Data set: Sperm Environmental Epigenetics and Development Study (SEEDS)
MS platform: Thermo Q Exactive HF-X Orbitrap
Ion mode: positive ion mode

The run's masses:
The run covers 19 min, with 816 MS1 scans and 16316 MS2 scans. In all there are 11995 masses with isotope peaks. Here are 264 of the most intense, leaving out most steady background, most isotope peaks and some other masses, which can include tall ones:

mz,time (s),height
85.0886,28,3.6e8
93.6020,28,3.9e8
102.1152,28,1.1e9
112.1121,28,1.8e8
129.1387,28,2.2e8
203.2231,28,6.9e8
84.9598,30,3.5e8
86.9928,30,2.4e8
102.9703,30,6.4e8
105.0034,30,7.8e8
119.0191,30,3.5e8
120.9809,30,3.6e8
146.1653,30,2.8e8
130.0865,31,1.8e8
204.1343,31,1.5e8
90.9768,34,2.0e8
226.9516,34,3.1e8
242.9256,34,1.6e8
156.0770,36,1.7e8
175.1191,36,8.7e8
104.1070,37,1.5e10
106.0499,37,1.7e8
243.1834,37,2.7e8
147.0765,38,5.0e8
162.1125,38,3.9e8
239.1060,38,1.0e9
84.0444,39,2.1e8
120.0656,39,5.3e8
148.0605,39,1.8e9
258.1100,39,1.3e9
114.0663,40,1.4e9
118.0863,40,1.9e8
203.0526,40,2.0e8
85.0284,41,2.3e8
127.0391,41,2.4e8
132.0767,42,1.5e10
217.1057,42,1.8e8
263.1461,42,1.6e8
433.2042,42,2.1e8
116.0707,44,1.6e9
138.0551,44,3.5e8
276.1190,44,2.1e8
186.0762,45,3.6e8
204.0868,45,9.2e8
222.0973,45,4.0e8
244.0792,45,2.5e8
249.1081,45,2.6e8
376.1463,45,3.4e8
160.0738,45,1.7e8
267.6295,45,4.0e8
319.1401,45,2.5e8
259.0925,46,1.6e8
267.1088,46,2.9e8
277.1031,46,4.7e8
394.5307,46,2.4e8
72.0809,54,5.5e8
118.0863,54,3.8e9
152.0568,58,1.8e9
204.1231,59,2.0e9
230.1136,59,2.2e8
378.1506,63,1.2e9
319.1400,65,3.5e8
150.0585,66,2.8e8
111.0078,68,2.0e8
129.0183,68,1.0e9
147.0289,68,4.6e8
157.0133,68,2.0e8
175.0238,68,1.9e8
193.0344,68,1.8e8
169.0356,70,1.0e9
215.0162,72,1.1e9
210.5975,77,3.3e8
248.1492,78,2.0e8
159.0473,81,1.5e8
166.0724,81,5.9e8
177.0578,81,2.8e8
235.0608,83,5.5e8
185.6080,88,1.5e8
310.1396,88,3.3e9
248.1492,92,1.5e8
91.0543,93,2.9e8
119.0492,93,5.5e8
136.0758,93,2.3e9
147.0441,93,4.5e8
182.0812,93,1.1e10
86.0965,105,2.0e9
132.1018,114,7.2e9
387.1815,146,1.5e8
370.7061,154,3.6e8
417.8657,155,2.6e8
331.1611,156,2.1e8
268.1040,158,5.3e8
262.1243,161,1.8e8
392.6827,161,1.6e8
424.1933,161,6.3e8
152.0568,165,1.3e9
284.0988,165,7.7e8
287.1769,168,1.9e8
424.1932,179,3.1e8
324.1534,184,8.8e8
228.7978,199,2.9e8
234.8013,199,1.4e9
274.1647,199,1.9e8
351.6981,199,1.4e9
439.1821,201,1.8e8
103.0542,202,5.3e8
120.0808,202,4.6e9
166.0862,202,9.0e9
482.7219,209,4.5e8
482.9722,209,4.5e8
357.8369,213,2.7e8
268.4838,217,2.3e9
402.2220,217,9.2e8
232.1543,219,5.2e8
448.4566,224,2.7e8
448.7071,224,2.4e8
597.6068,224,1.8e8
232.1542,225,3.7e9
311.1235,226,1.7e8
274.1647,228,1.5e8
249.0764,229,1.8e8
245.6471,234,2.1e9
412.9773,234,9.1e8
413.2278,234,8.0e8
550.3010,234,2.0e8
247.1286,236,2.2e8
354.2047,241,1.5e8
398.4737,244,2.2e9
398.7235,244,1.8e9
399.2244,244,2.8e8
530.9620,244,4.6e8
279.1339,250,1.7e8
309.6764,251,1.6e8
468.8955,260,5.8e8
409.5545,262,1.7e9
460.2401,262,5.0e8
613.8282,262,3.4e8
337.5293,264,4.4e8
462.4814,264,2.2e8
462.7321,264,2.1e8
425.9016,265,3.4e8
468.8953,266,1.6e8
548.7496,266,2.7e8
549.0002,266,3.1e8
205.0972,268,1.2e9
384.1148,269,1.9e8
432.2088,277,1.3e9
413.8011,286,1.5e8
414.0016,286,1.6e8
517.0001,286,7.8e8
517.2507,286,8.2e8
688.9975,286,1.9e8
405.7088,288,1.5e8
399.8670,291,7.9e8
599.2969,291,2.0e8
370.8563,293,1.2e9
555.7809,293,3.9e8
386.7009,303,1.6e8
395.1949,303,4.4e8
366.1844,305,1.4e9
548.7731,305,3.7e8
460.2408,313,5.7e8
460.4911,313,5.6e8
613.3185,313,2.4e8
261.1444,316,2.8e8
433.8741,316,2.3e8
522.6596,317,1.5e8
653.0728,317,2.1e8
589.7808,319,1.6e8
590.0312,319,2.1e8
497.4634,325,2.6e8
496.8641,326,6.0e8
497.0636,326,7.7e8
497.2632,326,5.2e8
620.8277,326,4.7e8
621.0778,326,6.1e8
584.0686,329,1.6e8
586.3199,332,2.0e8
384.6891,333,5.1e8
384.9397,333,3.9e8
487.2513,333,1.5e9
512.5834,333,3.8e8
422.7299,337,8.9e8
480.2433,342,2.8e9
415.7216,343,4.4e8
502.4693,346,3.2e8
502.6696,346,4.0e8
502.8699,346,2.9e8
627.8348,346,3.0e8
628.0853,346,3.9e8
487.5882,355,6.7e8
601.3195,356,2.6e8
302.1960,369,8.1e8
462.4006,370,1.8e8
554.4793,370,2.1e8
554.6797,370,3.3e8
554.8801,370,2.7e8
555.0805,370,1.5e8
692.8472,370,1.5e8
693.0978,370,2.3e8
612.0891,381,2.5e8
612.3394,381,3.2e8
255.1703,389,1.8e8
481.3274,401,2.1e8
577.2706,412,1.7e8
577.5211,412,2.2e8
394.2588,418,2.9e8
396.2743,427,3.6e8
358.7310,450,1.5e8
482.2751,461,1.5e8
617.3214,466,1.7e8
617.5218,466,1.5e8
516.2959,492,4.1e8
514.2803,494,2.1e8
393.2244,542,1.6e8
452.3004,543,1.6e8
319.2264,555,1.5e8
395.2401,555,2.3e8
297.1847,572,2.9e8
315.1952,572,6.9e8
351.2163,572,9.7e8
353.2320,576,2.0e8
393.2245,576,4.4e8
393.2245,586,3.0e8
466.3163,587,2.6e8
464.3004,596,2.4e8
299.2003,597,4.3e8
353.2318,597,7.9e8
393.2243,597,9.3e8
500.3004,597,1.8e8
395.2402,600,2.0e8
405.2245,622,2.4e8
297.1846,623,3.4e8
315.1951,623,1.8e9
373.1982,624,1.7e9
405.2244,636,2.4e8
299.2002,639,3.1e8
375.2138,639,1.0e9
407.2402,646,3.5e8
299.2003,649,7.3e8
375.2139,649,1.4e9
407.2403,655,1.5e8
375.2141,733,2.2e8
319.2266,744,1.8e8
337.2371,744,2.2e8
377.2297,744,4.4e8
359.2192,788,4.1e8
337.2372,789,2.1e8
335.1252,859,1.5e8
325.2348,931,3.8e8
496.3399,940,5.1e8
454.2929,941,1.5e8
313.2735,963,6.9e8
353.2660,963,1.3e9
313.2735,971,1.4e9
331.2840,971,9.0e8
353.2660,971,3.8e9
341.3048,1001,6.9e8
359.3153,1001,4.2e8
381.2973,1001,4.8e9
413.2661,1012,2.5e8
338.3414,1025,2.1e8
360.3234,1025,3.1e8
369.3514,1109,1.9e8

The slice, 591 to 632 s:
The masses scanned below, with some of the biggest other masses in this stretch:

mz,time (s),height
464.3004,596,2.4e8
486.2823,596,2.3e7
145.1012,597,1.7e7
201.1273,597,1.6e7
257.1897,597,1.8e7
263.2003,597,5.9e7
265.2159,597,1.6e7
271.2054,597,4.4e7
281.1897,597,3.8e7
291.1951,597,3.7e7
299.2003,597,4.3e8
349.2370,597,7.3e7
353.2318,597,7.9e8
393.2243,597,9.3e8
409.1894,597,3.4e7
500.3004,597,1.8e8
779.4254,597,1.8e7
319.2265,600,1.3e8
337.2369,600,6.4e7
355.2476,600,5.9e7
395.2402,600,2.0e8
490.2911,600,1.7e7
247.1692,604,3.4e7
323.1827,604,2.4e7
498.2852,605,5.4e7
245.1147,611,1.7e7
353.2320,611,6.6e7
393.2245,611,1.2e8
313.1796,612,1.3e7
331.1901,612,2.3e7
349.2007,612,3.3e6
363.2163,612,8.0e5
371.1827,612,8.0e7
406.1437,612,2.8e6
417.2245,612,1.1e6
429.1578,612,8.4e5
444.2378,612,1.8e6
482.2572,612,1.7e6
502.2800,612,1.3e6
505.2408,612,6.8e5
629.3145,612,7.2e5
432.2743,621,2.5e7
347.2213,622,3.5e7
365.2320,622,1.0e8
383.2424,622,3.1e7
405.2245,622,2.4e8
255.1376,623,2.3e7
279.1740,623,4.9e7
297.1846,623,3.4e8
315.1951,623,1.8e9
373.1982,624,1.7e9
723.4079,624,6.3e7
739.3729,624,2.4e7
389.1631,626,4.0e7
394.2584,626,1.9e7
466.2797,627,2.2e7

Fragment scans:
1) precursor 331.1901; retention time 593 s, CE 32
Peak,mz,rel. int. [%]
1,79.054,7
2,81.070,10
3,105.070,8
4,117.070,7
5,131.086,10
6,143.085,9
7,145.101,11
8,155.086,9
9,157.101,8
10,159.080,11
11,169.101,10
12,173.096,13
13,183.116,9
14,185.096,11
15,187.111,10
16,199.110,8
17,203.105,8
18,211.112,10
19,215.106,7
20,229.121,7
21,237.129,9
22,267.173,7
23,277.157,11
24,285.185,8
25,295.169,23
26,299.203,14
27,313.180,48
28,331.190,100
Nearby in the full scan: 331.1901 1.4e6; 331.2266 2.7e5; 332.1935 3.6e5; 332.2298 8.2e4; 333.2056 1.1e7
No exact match. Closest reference: prostaglandin J2, CCCCCC(O)C=CC1=C(C=CCCCCC(=O)O)CCC1=O ([M+H-H2O]+ 317.2111), shifted by +13.9793 (+O -H2). That gives C20H27O4+. The link is tentative.
Peaks: 79.054 = C6H7+; 81.070 = C6H9+; 105.070 = C8H9+; 117.070 = C9H9+; 131.086 = C10H11+; 143.085 = C11H11+; 145.101 = C11H13+; 155.086 = C12H11+; 157.101 = C12H13+; 159.080 = C11H11O+; 169.101 = C13H13+; 173.096 = C12H13O+; 185.096 = C13H13O+; 187.111 = C13H15O+; 211.112 = C15H15O+; 215.106 = C14H15O2+; 285.185 = C19H25O2+ (loss of CH2O2); 295.169 = C20H23O2+ (loss of 2 H2O); 313.180 = C20H25O3+ (loss of H2O); 331.190 = precursor

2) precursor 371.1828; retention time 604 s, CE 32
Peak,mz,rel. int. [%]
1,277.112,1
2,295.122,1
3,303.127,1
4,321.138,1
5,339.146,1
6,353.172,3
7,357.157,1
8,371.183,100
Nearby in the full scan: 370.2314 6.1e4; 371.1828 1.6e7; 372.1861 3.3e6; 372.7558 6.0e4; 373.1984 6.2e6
Likely formula C20H28O5 ([M+Na]+, ion C20H28NaO5+).

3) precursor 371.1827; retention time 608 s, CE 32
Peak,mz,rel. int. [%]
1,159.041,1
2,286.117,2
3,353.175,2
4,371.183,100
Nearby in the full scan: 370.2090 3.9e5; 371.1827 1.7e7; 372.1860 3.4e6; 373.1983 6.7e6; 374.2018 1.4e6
The ion is C20H28NaO5+. Estimated probability 0.90.
Peaks: 159.041 = C8H8NaO2+; 286.117 = C15H19NaO4+•; 371.183 = precursor

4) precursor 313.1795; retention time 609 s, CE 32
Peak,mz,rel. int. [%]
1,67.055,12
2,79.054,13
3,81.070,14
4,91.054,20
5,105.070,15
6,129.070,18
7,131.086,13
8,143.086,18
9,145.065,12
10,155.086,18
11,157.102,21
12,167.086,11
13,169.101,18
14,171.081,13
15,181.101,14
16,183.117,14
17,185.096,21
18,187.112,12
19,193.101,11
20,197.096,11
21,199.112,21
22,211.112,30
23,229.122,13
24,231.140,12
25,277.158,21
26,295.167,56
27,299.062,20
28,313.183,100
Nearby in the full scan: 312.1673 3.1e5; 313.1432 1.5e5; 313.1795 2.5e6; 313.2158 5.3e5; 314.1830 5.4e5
This mass peaks at the same time as that of scan 1, which has this ion among its fragments, so it may be a piece formed before the scan. From this scan alone: Precursor loses 2 H2O to 277.158. Small ions: 169.101 C13H13+, 157.102 C12H13+, 155.086 C12H11+, 143.086 C11H11+, 131.086 C10H11+, 129.070 C10H9+, 105.070 C8H9+, 91.054 C7H7+, 81.070 C6H9+, 79.054 C6H7+, 67.055 C5H7+.

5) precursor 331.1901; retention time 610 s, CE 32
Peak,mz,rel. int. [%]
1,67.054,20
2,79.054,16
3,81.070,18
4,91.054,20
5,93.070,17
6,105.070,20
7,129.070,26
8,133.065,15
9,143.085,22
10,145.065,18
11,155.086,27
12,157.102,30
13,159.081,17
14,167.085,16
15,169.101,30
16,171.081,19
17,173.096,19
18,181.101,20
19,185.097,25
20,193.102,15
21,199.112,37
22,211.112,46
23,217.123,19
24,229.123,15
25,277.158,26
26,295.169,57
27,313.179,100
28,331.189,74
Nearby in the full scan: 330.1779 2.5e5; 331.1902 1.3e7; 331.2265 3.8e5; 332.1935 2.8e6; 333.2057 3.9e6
The ion is C20H27O4+. Estimated probability 1.00.
Peaks: 67.054 = C5H7+; 79.054 = C6H7+; 81.070 = C6H9+; 91.054 = C7H7+; 93.070 = C7H9+; 105.070 = C8H9+; 129.070 = C10H9+; 133.065 = C9H9O+; 143.085 = C11H11+; 145.065 = C10H9O+; 155.086 = C12H11+; 157.102 = C12H13+; 159.081 = C11H11O+; 167.085 = C13H11+; 169.101 = C13H13+; 171.081 = C12H11O+; 173.096 = C12H13O+; 181.101 = C14H13+; 185.097 = C13H13O+; 199.112 = C14H15O+; 211.112 = C15H15O+; 217.123 = C14H17O2+; 229.123 = C15H17O2+; 277.158 = C20H21O+ (loss of 3 H2O); 295.169 = C20H23O2+ (loss of 2 H2O); 331.189 = precursor

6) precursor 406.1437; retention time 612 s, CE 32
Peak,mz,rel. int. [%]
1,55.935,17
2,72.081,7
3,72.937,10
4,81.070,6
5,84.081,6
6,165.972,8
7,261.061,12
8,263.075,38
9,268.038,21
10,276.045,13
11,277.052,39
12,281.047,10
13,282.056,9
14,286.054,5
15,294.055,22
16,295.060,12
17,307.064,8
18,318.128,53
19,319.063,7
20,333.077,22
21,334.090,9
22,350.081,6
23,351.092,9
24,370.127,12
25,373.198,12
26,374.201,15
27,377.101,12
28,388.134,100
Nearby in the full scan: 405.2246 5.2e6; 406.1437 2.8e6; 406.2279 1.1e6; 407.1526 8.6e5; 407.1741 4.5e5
Likely metal adduct ion. Estimated probability 0.51.

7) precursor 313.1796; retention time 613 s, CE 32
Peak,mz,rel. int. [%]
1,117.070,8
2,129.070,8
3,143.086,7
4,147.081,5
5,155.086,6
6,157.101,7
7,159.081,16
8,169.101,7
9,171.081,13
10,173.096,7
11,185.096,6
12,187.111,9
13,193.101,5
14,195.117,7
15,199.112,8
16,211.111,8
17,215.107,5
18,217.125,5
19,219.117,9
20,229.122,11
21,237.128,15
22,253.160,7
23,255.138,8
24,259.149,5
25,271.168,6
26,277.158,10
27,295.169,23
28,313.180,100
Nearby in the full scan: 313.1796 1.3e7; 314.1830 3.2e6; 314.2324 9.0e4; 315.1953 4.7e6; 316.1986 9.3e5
This mass peaks at the same time as that of scan 1, which has this ion among its fragments, so it may be a piece broken off in the ion source. Without that clue: The ion is C20H25O3+. Estimated probability 0.99.
Peaks: 117.070 = C9H9+; 129.070 = C10H9+; 143.086 = C11H11+; 147.081 = C10H11O+; 155.086 = C12H11+; 157.101 = C12H13+; 159.081 = C11H11O+; 169.101 = C13H13+; 171.081 = C12H11O+; 173.096 = C12H13O+; 185.096 = C13H13O+; 187.111 = C13H15O+; 193.101 = C15H13+; 195.117 = C15H15+; 199.112 = C14H15O+; 211.111 = C15H15O+; 215.107 = C14H15O2+ (loss of C6H10O); 219.117 = C17H15+; 229.122 = C15H17O2+ (loss of C5H8O); 237.128 = C17H17O+ (loss of C3H8O2); 255.138 = C17H19O2+ (loss of C3H6O); 259.149 = C20H19+ (loss of 3 H2O); 277.158 = C20H21O+ (loss of 2 H2O); 295.169 = C20H23O2+ (loss of H2O); 313.180 = precursor

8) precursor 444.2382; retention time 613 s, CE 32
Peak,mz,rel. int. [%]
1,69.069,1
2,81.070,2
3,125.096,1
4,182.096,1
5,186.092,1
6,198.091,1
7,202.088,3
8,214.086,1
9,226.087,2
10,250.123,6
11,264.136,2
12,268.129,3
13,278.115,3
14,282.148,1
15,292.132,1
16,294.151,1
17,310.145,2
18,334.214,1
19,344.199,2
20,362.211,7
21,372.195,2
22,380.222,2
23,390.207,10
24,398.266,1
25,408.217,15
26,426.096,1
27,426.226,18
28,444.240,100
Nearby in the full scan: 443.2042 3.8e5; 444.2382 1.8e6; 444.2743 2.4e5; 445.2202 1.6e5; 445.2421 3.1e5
Ion formula probably C25H34NO6+. Estimated probability 0.79.
Peaks: 69.069 = C5H9+; 81.070 = C6H9+; 125.096 = C8H13O+; 182.096 = C13H12N+; 186.092 = C12H12NO+; 198.091 = C13H12NO+; 214.086 = C13H12NO2+; 226.087 = C14H12NO2+; 250.123 = C17H16NO+; 264.136 = C15H20O4+•; 278.115 = C15H18O5+•; 282.148 = C18H20NO2+; 310.145 = C19H20NO3+; 344.199 = C21H28O4+•; 362.211 = C24H28NO2+; 372.195 = C25H26NO2+; 380.222 = C24H30NO3+ (loss of CH2O2 + H2O); 390.207 = C25H28NO3+ (loss of 3 H2O); 408.217 = C25H30NO4+ (loss of 2 H2O); 444.240 = precursor

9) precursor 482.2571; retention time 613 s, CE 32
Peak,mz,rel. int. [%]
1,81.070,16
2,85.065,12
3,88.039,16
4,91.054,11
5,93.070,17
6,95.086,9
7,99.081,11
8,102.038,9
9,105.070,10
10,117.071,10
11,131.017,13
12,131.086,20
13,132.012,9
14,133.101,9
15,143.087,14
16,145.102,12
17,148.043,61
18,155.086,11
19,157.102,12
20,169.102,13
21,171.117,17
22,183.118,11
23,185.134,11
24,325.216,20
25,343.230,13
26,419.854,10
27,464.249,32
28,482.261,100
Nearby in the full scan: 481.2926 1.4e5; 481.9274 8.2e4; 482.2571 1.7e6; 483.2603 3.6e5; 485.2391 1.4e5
Small ions: 171.117 C13H15+, 169.102 C13H13+, 145.102 C11H13+, 131.086 C10H11+, 105.070 C8H9+, 99.081 C6H11O+, 95.086 C7H11+, 93.070 C7H9+, 91.054 C7H7+, 88.039 C3H6NO2+, 85.065 C5H9O+, 81.070 C6H9+.

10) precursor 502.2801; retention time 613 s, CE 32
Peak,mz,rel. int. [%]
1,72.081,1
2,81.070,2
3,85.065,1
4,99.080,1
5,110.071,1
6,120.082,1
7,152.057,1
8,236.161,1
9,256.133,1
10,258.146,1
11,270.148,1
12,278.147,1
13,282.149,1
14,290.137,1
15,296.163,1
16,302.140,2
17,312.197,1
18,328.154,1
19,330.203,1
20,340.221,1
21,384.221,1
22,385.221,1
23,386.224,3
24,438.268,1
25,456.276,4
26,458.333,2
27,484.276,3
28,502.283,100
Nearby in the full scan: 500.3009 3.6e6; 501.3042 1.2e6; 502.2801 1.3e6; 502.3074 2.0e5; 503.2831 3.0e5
Tentatively CC(C)C(C(=O)O)N1Cc2c(cc(O)c3c2OC2(C3)C(C)CCC3C(C)(C)C(O)C(O)CC32C)C1=O or a related isomer (C28H39NO7, [M+H]+). Estimated probability 0.58.
Peaks: 72.081 = C4H10N+; 81.070 = C6H9+; 85.065 = C5H9O+; 99.080 = C6H11O+; 120.082 = C8H10N+; 256.133 = C16H18NO2+; 282.149 = C18H20NO2+; 296.163 = C16H24O5+•; 302.140 = C17H20NO4+; 328.154 = C19H22NO4+; 385.221 = C20H33O7+; 386.224 = C27H30O2+•; 456.276 = C27H38NO5+ (loss of CH2O2); 502.283 = precursor
Possible structures for C28H39NO7 [M+H]+ (probability): CC(C)C(C(=O)O)N1Cc2c(cc(O)c3c2OC2(C3)C(C)CCC3C(C)(C)C(O)C(O)CC32C)C1=O 0.43; something else 0.57

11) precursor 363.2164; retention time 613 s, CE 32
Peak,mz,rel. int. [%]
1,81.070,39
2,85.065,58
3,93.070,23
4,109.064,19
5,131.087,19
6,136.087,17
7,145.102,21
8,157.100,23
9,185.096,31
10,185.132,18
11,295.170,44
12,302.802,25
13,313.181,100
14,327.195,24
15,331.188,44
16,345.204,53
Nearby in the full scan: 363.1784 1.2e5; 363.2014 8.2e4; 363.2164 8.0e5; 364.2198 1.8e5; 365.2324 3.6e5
The ion is C21H31O5+. Estimated probability 0.95.
Peaks: 81.070 = C6H9+; 85.065 = C5H9O+; 93.070 = C7H9+; 109.064 = C7H9O+; 157.100 = C12H13+; 185.096 = C13H13O+; 185.132 = C14H17+; 295.170 = C20H23O2+; 313.181 = C20H25O3+; 327.195 = C21H27O3+ (loss of 2 H2O)

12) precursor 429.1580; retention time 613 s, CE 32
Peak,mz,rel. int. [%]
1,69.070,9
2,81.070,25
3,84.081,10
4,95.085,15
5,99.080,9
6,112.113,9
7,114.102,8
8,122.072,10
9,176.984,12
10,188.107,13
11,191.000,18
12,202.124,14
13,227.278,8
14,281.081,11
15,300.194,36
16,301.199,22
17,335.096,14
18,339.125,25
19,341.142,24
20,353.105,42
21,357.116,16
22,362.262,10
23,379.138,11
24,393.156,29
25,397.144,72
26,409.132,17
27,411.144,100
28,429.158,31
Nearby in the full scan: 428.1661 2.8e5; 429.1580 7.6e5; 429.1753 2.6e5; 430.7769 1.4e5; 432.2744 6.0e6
Small ions: 122.072 C6H8N3+, 114.102 C5H12N3+, 112.113 C7H14N+, 84.081 C5H10N+, 81.070 C6H9+, 69.070 C5H9+.

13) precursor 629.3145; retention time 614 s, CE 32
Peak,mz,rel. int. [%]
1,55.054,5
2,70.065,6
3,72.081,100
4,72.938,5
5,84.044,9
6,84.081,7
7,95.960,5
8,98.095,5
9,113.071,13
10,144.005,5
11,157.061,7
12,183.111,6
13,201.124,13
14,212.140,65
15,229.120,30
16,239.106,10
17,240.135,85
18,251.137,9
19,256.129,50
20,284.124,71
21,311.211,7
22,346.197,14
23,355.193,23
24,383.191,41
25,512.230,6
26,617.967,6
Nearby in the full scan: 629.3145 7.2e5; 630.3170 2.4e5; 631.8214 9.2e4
Small ions: 157.061 C6H9N2O3+, 113.071 C5H9N2O+, 84.081 C5H10N+, 84.044 C4H6NO+, 72.081 C4H10N+, 70.065 C4H8N+, 55.054 C4H7+. Formula candidates: C27H45N6O11+ 0.21.

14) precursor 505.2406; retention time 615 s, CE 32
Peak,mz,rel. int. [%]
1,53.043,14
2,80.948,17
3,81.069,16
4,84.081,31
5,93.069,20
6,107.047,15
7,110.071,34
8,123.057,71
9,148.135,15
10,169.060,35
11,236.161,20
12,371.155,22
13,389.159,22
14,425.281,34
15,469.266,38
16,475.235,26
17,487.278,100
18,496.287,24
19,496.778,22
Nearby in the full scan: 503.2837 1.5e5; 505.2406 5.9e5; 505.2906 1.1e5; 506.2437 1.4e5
Small ions: 110.071 C5H8N3+, 84.081 C5H10N+.

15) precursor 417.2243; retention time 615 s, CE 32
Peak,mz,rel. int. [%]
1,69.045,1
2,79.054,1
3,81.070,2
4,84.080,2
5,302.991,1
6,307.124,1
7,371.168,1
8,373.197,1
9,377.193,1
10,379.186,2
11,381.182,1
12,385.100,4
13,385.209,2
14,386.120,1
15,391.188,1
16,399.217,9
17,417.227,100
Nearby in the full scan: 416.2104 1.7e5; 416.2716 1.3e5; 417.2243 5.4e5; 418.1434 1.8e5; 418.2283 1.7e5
Small ions: 81.070 C6H9+, 79.054 C6H7+, 69.045 C3H5N2+.

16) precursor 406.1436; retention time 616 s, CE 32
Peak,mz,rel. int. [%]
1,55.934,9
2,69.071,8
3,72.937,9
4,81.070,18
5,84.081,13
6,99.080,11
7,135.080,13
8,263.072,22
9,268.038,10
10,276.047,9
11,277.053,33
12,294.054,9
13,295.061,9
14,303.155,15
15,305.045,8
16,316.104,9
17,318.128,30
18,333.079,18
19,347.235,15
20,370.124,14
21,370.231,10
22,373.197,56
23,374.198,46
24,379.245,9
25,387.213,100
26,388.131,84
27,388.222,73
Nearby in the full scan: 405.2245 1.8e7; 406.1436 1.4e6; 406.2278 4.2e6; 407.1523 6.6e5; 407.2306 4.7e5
Likely iron adduct ion: FeC17H33NO4Cl+. Estimated probability 0.52. The spectrum may be mixed.

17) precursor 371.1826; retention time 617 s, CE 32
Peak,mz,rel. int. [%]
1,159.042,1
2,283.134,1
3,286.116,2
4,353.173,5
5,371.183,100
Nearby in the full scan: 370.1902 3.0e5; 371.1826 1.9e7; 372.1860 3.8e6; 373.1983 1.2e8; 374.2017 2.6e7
The ion is C20H28NaO5+. Estimated probability 0.90.
Peaks: 159.042 = C8H8NaO2+; 283.134 = C18H19O3+; 353.173 = C20H26NaO4+ (loss of H2O); 371.183 = precursor

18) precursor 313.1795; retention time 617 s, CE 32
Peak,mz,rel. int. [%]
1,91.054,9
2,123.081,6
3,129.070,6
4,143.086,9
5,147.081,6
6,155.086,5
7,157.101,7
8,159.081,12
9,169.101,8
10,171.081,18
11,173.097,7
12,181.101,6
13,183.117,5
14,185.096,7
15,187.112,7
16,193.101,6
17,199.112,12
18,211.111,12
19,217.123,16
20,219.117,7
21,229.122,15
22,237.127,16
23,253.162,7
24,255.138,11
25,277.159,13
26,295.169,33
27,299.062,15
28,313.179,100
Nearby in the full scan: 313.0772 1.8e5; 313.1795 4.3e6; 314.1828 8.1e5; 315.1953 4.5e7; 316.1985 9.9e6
This mass peaks at the same time as that of scan 1, which has this ion among its fragments, so it may be a piece broken off in the ion source. From this scan alone: Precursor loses H2O to 295.169, 2 H2O to 277.159. Small ions: 169.101 C13H13+, 157.101 C12H13+, 155.086 C12H11+, 129.070 C10H9+, 123.081 C8H11O+, 91.054 C7H7+. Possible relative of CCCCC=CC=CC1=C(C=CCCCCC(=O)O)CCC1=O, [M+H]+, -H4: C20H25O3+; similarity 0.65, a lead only.

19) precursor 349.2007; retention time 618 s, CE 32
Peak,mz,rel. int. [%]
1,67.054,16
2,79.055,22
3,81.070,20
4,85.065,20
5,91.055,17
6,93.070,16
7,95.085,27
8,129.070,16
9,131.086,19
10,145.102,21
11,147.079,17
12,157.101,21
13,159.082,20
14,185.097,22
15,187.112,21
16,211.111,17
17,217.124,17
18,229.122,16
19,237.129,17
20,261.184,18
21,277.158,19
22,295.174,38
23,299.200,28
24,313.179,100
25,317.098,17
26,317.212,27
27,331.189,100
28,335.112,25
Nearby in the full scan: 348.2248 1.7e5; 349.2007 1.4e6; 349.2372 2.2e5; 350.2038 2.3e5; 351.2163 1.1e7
This mass peaks at the same time as that of scan 2, and the two masses fit one molecule, C20H28O5, as [M+Na]+ there and [M+H]+ here. From this scan alone: Precursor loses H2O to 331.189, 2 H2O to 313.179. Small ions: 157.101 C12H13+, 129.070 C10H9+, 95.085 C7H11+, 93.070 C7H9+, 91.055 C7H7+, 85.065 C5H9O+, 81.070 C6H9+, 79.055 C6H7+, 67.054 C5H7+.

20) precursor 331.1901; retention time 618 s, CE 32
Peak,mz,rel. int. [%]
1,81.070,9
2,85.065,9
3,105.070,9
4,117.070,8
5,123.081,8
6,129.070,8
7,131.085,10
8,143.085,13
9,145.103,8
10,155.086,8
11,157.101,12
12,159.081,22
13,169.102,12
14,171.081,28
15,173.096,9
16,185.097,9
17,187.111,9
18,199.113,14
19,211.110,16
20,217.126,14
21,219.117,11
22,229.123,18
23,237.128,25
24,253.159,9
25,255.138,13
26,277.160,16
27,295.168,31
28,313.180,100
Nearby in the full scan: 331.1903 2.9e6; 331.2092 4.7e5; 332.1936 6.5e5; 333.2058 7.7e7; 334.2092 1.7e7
The ion is C20H27O4+. Estimated probability 1.00.
Peaks: 81.070 = C6H9+; 85.065 = C5H9O+; 105.070 = C8H9+; 117.070 = C9H9+; 123.081 = C8H11O+; 129.070 = C10H9+; 131.085 = C10H11+; 143.085 = C11H11+; 155.086 = C12H11+; 157.101 = C12H13+; 159.081 = C11H11O+; 169.102 = C13H13+; 171.081 = C12H11O+; 173.096 = C12H13O+; 185.097 = C13H13O+; 187.111 = C13H15O+; 199.113 = C14H15O+; 219.117 = C17H15+; 229.123 = C15H17O2+; 237.128 = C17H17O+; 253.159 = C18H21O+ (loss of C2H6O3); 255.138 = C17H19O2+ (loss of C3H8O2); 277.160 = C20H21O+ (loss of 3 H2O); 313.180 = C20H25O3+ (loss of H2O)

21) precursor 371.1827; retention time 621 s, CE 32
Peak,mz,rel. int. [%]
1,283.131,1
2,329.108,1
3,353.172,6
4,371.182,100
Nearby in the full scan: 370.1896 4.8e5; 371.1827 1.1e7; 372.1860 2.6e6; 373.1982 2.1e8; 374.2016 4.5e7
Ion formula probably C20H28NaO5+. Estimated probability 0.85.
Peaks: 283.131 = C16H20NaO3+ (loss of C4H8O2); 353.172 = C20H26NaO4+ (loss of H2O); 371.182 = precursor
Possible structures for C20H28O5 [M+Na]+ (probability): Isocohumulone, CC(C)=CCC(=O)C1(O)C(O)=C(C(=O)C(C)C)C(=O)C1CC=C(C)C 0.13; Elisapterosin A, CC1CC2C3C(C)(C)OC4(O)C(=O)C5(O)C(C)CCC1C25C(=O)C34C 0.08; Megathyrin A, C=C1C(=O)C23C(O)C1CCC2C12COC3(O)CC1C(C)(C)CCC2O 0.03; something else 0.76

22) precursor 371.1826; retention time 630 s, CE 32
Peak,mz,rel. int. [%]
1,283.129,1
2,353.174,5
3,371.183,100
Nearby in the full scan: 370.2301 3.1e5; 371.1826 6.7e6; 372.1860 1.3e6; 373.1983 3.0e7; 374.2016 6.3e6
Ion formula probably C20H28NaO5+. Estimated probability 0.66.
Peaks: 353.174 = C20H26NaO4+ (loss of H2O); 371.183 = precursor
Possible structures for C20H28O5 [M+Na]+ (probability): Isocohumulone, CC(C)=CCC(=O)C1(O)C(O)=C(C(=O)C(C)C)C(=O)C1CC=C(C)C 0.10; Elisapterosin A, CC1CC2C3C(C)(C)OC4(O)C(=O)C5(O)C(C)CCC1C25C(=O)C34C 0.04; something else 0.86

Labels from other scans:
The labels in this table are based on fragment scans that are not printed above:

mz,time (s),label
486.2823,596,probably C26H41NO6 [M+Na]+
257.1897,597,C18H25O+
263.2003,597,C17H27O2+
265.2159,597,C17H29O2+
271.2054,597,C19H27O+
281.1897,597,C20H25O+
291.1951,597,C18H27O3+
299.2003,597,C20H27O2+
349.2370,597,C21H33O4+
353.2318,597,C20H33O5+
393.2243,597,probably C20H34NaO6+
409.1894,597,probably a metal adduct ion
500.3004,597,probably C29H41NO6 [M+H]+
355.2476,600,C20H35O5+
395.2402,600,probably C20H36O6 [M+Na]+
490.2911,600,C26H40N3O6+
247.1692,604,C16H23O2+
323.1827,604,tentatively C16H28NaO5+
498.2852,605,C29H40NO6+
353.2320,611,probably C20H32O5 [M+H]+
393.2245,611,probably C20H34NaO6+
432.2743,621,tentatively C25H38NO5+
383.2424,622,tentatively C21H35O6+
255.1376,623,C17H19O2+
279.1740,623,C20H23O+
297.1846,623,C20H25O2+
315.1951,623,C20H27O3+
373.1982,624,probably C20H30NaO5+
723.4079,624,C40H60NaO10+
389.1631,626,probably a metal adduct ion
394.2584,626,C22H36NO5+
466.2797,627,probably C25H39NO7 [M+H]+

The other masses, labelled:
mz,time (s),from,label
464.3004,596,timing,probably [M+H]+ of the molecule that gives 486.2823 (C26H41NO6)
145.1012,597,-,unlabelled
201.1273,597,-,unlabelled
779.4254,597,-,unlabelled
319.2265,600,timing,probably [M+H-2H2O]+ of the molecule that gives 355.2476 (C20H34O5)
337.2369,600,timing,probably [M+H-H2O]+ of the molecule that gives 355.2476 (C20H34O5)
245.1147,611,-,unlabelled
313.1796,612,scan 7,C20H25O3+
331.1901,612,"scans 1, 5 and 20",C20H27O4+
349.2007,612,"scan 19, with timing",probably [M+H]+ of the molecule that gives 371.1827 (C20H28O5)
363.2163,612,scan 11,C21H31O5+
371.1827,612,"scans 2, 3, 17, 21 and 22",probably C20H28O5 [M+Na]+
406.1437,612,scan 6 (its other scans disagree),probably a metal adduct ion
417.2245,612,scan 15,unlabelled
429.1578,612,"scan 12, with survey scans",probably an isotope peak of 427.1624
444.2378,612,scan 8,tentatively C25H34NO6+
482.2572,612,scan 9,unlabelled
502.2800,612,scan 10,"tentatively CC(C)C(C(=O)O)N1Cc2c(cc(O)c3c2OC2(C3)C(C)CCC3C(C)(C)C(O)C(O)CC32C)C1=O or an isomer, C28H39NO7 [M+H]+"
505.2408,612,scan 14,unlabelled
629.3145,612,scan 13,unlabelled
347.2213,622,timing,probably [M+H-2H2O]+ of the molecule that gives 383.2424 (tentatively C21H34O6)
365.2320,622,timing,probably [M+H-H2O]+ of the molecule that gives 383.2424 (tentatively C21H34O6)
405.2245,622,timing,probably [M+Na]+ of the molecule that gives 383.2424 (tentatively C21H34O6)
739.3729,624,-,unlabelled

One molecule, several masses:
- At 596 s, 2 masses probably come from one molecule, C26H41NO6: 486.2823 [M+Na]+ and 464.3004 [M+H]+.
- At 600 s, 3 masses probably come from one molecule, C20H34O5: 355.2476 [M+H]+, 337.2369 [M+H-H2O]+ and 319.2265 [M+H-2H2O]+.
- At 612 s, 2 masses probably come from one molecule, C20H28O5: 371.1827 [M+Na]+ and 349.2007 [M+H]+.
- At 622 s, 4 masses probably come from one molecule, C21H34O6: 383.2424 [M+H]+, 405.2245 [M+Na]+, 365.2320 [M+H-H2O]+ and 347.2213 [M+H-2H2O]+.